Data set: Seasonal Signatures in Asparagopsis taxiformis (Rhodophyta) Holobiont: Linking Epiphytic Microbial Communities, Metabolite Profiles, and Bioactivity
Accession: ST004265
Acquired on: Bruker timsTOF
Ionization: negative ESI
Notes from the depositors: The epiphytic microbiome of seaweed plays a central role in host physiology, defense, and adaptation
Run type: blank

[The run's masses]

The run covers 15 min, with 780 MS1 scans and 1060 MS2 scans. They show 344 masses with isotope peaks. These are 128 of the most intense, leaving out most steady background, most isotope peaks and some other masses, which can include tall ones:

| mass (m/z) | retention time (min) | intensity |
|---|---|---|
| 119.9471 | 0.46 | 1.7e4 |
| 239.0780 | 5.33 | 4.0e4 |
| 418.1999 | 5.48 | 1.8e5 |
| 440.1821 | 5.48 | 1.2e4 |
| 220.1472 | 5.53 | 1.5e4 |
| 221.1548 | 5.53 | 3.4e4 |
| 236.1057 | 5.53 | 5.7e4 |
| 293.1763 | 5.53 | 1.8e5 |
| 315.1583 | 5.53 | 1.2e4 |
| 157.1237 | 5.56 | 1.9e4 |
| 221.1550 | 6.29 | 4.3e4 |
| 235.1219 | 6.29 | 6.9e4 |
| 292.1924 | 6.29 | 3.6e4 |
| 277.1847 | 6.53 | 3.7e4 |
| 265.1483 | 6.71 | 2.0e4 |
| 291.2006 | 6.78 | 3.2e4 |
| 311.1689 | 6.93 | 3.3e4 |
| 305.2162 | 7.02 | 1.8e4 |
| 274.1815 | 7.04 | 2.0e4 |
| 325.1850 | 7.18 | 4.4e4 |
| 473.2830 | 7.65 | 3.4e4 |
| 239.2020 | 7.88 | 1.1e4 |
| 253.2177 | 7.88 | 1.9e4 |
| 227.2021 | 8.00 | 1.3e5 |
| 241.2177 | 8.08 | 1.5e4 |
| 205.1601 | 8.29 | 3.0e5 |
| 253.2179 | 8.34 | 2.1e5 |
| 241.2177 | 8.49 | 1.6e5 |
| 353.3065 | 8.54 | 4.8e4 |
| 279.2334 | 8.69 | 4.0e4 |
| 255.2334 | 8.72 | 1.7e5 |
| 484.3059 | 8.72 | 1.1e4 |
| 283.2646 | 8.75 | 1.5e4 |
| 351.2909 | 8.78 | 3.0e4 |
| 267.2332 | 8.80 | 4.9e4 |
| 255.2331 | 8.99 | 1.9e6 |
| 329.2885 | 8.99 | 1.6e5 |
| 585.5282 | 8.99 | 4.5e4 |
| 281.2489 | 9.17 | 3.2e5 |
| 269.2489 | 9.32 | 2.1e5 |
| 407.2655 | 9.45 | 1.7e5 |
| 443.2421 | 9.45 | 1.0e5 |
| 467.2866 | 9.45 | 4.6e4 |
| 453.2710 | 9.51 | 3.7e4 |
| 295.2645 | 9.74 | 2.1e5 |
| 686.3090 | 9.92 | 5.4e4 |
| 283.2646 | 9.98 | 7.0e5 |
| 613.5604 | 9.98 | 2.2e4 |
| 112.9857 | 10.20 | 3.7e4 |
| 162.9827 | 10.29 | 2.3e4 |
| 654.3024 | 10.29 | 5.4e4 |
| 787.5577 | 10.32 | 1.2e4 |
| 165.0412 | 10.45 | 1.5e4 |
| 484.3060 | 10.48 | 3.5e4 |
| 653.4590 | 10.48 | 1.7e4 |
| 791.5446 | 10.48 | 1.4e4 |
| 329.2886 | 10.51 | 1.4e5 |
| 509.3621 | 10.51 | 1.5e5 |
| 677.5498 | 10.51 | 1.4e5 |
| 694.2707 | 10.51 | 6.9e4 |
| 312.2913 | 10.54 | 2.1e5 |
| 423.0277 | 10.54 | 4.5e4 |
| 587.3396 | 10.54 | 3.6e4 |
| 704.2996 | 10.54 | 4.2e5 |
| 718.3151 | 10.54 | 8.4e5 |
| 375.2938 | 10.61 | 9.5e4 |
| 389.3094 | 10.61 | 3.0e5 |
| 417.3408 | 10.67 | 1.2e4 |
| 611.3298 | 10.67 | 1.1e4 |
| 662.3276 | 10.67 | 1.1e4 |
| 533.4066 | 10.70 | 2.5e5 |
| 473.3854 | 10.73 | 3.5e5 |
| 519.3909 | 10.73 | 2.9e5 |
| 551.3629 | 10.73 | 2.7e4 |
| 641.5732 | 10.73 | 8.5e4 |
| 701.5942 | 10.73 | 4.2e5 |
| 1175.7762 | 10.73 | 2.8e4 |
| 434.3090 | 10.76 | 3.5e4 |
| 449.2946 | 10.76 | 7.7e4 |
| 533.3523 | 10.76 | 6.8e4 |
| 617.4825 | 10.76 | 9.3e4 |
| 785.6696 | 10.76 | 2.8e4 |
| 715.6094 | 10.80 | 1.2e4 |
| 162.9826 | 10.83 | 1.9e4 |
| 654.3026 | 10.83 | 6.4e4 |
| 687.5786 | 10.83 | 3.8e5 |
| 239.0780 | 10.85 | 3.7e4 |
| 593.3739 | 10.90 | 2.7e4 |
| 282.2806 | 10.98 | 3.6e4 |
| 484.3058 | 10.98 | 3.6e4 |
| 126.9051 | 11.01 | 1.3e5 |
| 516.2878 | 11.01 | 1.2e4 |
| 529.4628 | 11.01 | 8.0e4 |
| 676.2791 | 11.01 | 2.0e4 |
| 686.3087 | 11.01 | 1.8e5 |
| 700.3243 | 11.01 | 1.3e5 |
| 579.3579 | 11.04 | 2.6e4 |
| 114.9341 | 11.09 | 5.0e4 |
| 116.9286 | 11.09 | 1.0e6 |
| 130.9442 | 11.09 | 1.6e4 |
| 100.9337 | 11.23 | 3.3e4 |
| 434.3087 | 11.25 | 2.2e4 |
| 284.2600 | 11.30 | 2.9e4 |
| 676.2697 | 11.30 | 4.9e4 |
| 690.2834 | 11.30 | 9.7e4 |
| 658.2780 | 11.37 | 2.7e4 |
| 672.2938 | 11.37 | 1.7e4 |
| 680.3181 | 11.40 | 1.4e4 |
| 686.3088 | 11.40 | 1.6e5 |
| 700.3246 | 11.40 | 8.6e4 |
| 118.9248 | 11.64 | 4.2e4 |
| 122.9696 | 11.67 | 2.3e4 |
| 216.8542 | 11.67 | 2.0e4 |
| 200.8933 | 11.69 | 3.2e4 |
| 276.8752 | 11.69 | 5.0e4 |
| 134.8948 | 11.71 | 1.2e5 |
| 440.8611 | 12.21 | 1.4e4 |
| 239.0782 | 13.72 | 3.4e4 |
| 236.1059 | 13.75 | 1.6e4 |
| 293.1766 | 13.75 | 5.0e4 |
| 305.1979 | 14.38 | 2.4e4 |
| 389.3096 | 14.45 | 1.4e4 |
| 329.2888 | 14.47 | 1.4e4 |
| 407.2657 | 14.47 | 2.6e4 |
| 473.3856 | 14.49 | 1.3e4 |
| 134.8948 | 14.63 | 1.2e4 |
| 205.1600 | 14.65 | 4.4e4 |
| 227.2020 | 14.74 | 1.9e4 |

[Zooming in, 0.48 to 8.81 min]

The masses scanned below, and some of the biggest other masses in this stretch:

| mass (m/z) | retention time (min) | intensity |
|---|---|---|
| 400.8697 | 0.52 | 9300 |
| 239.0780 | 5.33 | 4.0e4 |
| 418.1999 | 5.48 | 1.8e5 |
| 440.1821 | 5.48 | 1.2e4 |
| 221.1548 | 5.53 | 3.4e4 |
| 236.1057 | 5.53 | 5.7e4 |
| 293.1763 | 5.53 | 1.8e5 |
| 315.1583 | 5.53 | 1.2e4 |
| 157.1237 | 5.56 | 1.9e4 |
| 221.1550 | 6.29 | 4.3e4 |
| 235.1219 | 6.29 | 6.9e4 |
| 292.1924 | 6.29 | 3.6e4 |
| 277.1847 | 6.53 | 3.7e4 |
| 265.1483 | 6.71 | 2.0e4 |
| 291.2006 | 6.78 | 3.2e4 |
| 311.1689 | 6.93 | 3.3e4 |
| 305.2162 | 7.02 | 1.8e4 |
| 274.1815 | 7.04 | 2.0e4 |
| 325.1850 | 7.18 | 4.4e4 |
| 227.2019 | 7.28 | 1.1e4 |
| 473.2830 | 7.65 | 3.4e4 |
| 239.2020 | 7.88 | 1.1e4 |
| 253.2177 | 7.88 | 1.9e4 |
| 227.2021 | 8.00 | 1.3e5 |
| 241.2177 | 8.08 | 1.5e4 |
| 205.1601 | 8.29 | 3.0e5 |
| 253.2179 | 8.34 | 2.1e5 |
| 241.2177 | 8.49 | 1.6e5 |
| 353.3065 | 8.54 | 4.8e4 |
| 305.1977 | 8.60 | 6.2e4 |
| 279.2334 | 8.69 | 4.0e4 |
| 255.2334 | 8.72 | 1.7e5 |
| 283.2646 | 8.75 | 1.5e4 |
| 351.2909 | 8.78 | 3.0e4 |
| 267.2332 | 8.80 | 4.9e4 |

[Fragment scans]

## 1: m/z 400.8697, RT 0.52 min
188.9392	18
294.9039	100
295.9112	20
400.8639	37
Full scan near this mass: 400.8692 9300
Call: Likely inorganic or metal-containing ion. Confidence 0.80.

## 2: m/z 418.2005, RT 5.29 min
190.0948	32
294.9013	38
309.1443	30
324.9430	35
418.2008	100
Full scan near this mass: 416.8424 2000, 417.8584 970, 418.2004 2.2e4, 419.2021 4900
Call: Best ion formula, uncertain: C22H24N7O2-.

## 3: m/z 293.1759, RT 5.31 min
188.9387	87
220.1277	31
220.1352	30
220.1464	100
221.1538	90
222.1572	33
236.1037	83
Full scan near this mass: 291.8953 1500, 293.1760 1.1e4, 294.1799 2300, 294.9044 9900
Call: The ion is C17H25O4-. A better scan would help confirm this.

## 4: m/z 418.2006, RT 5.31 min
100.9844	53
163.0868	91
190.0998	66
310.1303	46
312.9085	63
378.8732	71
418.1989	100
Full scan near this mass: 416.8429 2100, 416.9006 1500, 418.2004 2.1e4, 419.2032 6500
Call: Ion C22H24N7O2-, likely [M-H]- of C22H25N7O2; structure open. A better scan would help confirm this. Confidence 0.71.
Ranked candidates for C22H25N7O2 [M-H]-:
  Cn1cc(-c2[nH]c3cc(NC(=O)C(N)C4CCCCC4)cc4c3c2C=NNC4=O)cn1 0.28
  other 0.72
Peak formulas, by exact mass:
  418.1989: C22H24N7O2- (precursor)
  310.1303: C16H16N5O2-
  190.0998: C12H14O2-•

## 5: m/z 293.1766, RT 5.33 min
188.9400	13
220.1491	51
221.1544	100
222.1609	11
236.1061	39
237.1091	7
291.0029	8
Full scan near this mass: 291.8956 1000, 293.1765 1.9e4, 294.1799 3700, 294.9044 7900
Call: Ion C17H25O4-, likely [M-H]- of C17H26O4; structure open. Confidence 0.73. Likely class: Prenol lipids. A better scan would help confirm this.
Ranked candidates for C17H26O4 [M-H]-:
  6-Gingerol, CCCCCC(O)CC(=O)CCc1ccc(O)c(OC)c1 0.27
  Embelin, CCCCCCCC=CCCc1c(O)c(O)cc(O)c1O 0.05
  other 0.68
Peak formulas, by exact mass:
  236.1061: C13H16O4-•
  221.1544: C14H21O2- loss of C3H4O2

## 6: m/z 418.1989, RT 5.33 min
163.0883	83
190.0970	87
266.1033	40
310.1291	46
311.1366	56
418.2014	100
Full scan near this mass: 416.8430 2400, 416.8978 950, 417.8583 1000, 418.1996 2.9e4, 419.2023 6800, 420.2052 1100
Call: Ion C22H24N7O2-, likely [M-H]- of C22H25N7O2; structure open. A better scan would help confirm this. Confidence 0.71.
Ranked candidates for C22H25N7O2 [M-H]-:
  Cn1cc(-c2[nH]c3cc(NC(=O)C(N)C4CCCCC4)cc4c3c2C=NNC4=O)cn1 0.28
  other 0.72
Peak formulas, by exact mass:
  418.2014: C22H24N7O2- (precursor)
  190.0970: C8H10N6-•
  163.0883: C9H11N2O-

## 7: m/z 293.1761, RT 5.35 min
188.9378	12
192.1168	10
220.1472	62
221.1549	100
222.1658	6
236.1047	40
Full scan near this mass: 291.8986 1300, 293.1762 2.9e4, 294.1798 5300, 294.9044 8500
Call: [M-H]- of C17H26O4; a weak lead is CC(C)(C)C1=CC(O)(CCC(=O)O)C=C(C(C)(C)C)C1=O or something close to it. Confidence 0.52. Likely class: Prenol lipids.
Ranked candidates for C17H26O4 [M-H]-:
  CC(C)(C)C1=CC(O)(CCC(=O)O)C=C(C(C)(C)C)C1=O 0.44
  2-(3,5-ditert-butyl-4-hydroxyphenoxy)propanoic acid, CC(Oc1cc(C(C)(C)C)c(O)c(C(C)(C)C)c1)C(=O)O 0.10
  other 0.46
Peak formulas, by exact mass:
  236.1047: C13H16O4-•
  221.1549: C14H21O2- loss of C3H4O2
  220.1472: C14H20O2-•

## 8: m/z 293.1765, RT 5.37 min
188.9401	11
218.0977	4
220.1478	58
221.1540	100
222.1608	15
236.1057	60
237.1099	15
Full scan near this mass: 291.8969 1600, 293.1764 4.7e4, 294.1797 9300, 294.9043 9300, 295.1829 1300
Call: [M-H]- of C17H26O4; a weak lead is CC(C)(C)C1=CC(O)(CCC(=O)O)C=C(C(C)(C)C)C1=O or something close to it. Confidence 0.51.
Ranked candidates for C17H26O4 [M-H]-:
  CC(C)(C)C1=CC(O)(CCC(=O)O)C=C(C(C)(C)C)C1=O 0.43
  2-(3,5-ditert-butyl-4-hydroxyphenoxy)propanoic acid, CC(Oc1cc(C(C)(C)C)c(O)c(C(C)(C)C)c1)C(=O)O 0.10
  other 0.47
Peak formulas, by exact mass:
  236.1057: C13H16O4-•
  221.1540: C14H21O2- loss of C3H4O2
  220.1478: C14H20O2-•

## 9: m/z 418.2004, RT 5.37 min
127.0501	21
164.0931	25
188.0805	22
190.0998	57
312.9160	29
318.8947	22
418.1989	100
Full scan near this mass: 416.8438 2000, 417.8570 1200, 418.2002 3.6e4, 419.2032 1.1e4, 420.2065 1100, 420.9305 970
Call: Best ion formula, uncertain: C22H24N7O2-. A better scan would help confirm this.

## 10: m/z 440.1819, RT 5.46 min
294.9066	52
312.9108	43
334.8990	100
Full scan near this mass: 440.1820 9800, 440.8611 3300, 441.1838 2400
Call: Appears at about the same time as scan 4, and together they fit one molecule, C22H25N7O2, as [M-H]- there and [M+Na-2H]- here. So this ion is probably C22H23N7NaO2-.

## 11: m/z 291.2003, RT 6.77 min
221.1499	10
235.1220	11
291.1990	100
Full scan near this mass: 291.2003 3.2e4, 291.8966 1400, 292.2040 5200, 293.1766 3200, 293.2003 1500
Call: Best ion formula, uncertain: C15H31O3S-. Another ion of the same compound would help confirm this.

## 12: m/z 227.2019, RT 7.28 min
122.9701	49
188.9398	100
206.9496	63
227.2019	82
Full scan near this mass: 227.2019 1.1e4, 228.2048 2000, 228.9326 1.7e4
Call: The ion is C14H27O2-. Much of the strong signal is not assigned to this ion.

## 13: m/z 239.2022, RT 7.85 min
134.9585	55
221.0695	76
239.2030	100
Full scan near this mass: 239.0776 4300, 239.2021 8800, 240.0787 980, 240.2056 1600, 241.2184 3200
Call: The ion is C15H27O2-. A better scan would help confirm this. Much of the strong signal is not assigned to this ion.

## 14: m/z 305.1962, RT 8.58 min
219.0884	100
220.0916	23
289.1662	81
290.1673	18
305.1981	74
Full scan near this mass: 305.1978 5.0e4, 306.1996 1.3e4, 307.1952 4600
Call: Best ion formula, uncertain: C15H29O6-. A better scan would help confirm this. Confidence 0.79.
Peak formulas, by exact mass:
  305.1981: C15H29O6- (precursor)
  289.1662: C14H25O6- loss of CH4
  219.0884: C9H15O6- loss of C6H14

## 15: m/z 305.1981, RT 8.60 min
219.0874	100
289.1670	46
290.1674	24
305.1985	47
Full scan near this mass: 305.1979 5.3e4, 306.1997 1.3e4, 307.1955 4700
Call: Best ion formula, uncertain: C15H29O6-. A better scan would help confirm this. Confidence 0.79.
Peak formulas, by exact mass:
  305.1985: C15H29O6- (precursor)
  289.1670: C14H25O6- loss of CH4
  219.0874: C9H15O6- loss of C6H14

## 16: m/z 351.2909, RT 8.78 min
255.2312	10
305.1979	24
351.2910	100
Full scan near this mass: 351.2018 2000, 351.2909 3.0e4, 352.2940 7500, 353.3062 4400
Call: The ion is C22H39O3-. A better scan would help confirm this.

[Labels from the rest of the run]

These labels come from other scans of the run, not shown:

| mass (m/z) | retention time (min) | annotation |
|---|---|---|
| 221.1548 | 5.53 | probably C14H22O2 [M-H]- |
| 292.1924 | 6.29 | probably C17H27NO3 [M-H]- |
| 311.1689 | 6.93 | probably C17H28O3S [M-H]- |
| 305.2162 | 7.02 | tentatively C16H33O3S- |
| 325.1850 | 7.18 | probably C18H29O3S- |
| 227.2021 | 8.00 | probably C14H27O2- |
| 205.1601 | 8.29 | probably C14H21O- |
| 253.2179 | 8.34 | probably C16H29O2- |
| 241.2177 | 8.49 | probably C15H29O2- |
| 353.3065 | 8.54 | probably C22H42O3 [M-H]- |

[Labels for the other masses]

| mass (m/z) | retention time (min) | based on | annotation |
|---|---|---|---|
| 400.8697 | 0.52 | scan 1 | probably an inorganic or metal-containing ion |
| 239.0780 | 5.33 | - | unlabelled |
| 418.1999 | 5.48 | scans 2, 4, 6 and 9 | probably C22H25N7O2 [M-H]- |
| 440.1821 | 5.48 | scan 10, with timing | probably [M+Na-2H]- of the molecule that gives 418.1999 (C22H25N7O2) |
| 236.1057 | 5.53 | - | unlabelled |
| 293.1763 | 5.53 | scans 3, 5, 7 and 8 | tentatively CC(C)(C)C1=CC(O)(CCC(=O)O)C=C(C(C)(C)C)C1=O or an isomer, C17H26O4 [M-H]-, usually a lab contaminant |
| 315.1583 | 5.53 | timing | probably [M+Na-2H]- of the molecule that gives 293.1763 (tentatively CC(C)(C)C1=CC(O)(CCC(=O)O)C=C(C(C)(C)C)C1=O or an isomer), usually a lab contaminant |
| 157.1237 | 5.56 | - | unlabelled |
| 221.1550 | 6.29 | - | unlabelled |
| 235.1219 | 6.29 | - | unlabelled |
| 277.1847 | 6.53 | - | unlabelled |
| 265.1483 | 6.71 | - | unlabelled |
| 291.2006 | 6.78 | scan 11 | tentatively C15H31O3S- |
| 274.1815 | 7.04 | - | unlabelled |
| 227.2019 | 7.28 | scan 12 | probably C14H27O2- (the spectrum may be mixed) |
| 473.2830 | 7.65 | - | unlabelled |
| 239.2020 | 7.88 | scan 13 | probably C15H27O2- (the spectrum may be mixed) |
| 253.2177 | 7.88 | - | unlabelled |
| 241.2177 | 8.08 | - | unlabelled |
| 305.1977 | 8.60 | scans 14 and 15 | tentatively C15H29O6- |
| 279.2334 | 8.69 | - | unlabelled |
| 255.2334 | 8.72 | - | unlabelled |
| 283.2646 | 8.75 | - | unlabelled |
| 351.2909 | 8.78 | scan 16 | probably C22H39O3- |
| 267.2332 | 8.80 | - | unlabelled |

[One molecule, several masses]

- At 5.48 min, 2 masses probably come from one molecule, C22H25N7O2: 418.1999 [M-H]- and 440.1821 [M+Na-2H]-.
- At 5.53 min, 2 masses probably come from one molecule, tentatively CC(C)(C)C1=CC(O)(CCC(=O)O)C=C(C(C)(C)C)C1=O or an isomer (C17H26O4), usually a lab contaminant: 293.1763 [M-H]- and 315.1583 [M+Na-2H]-.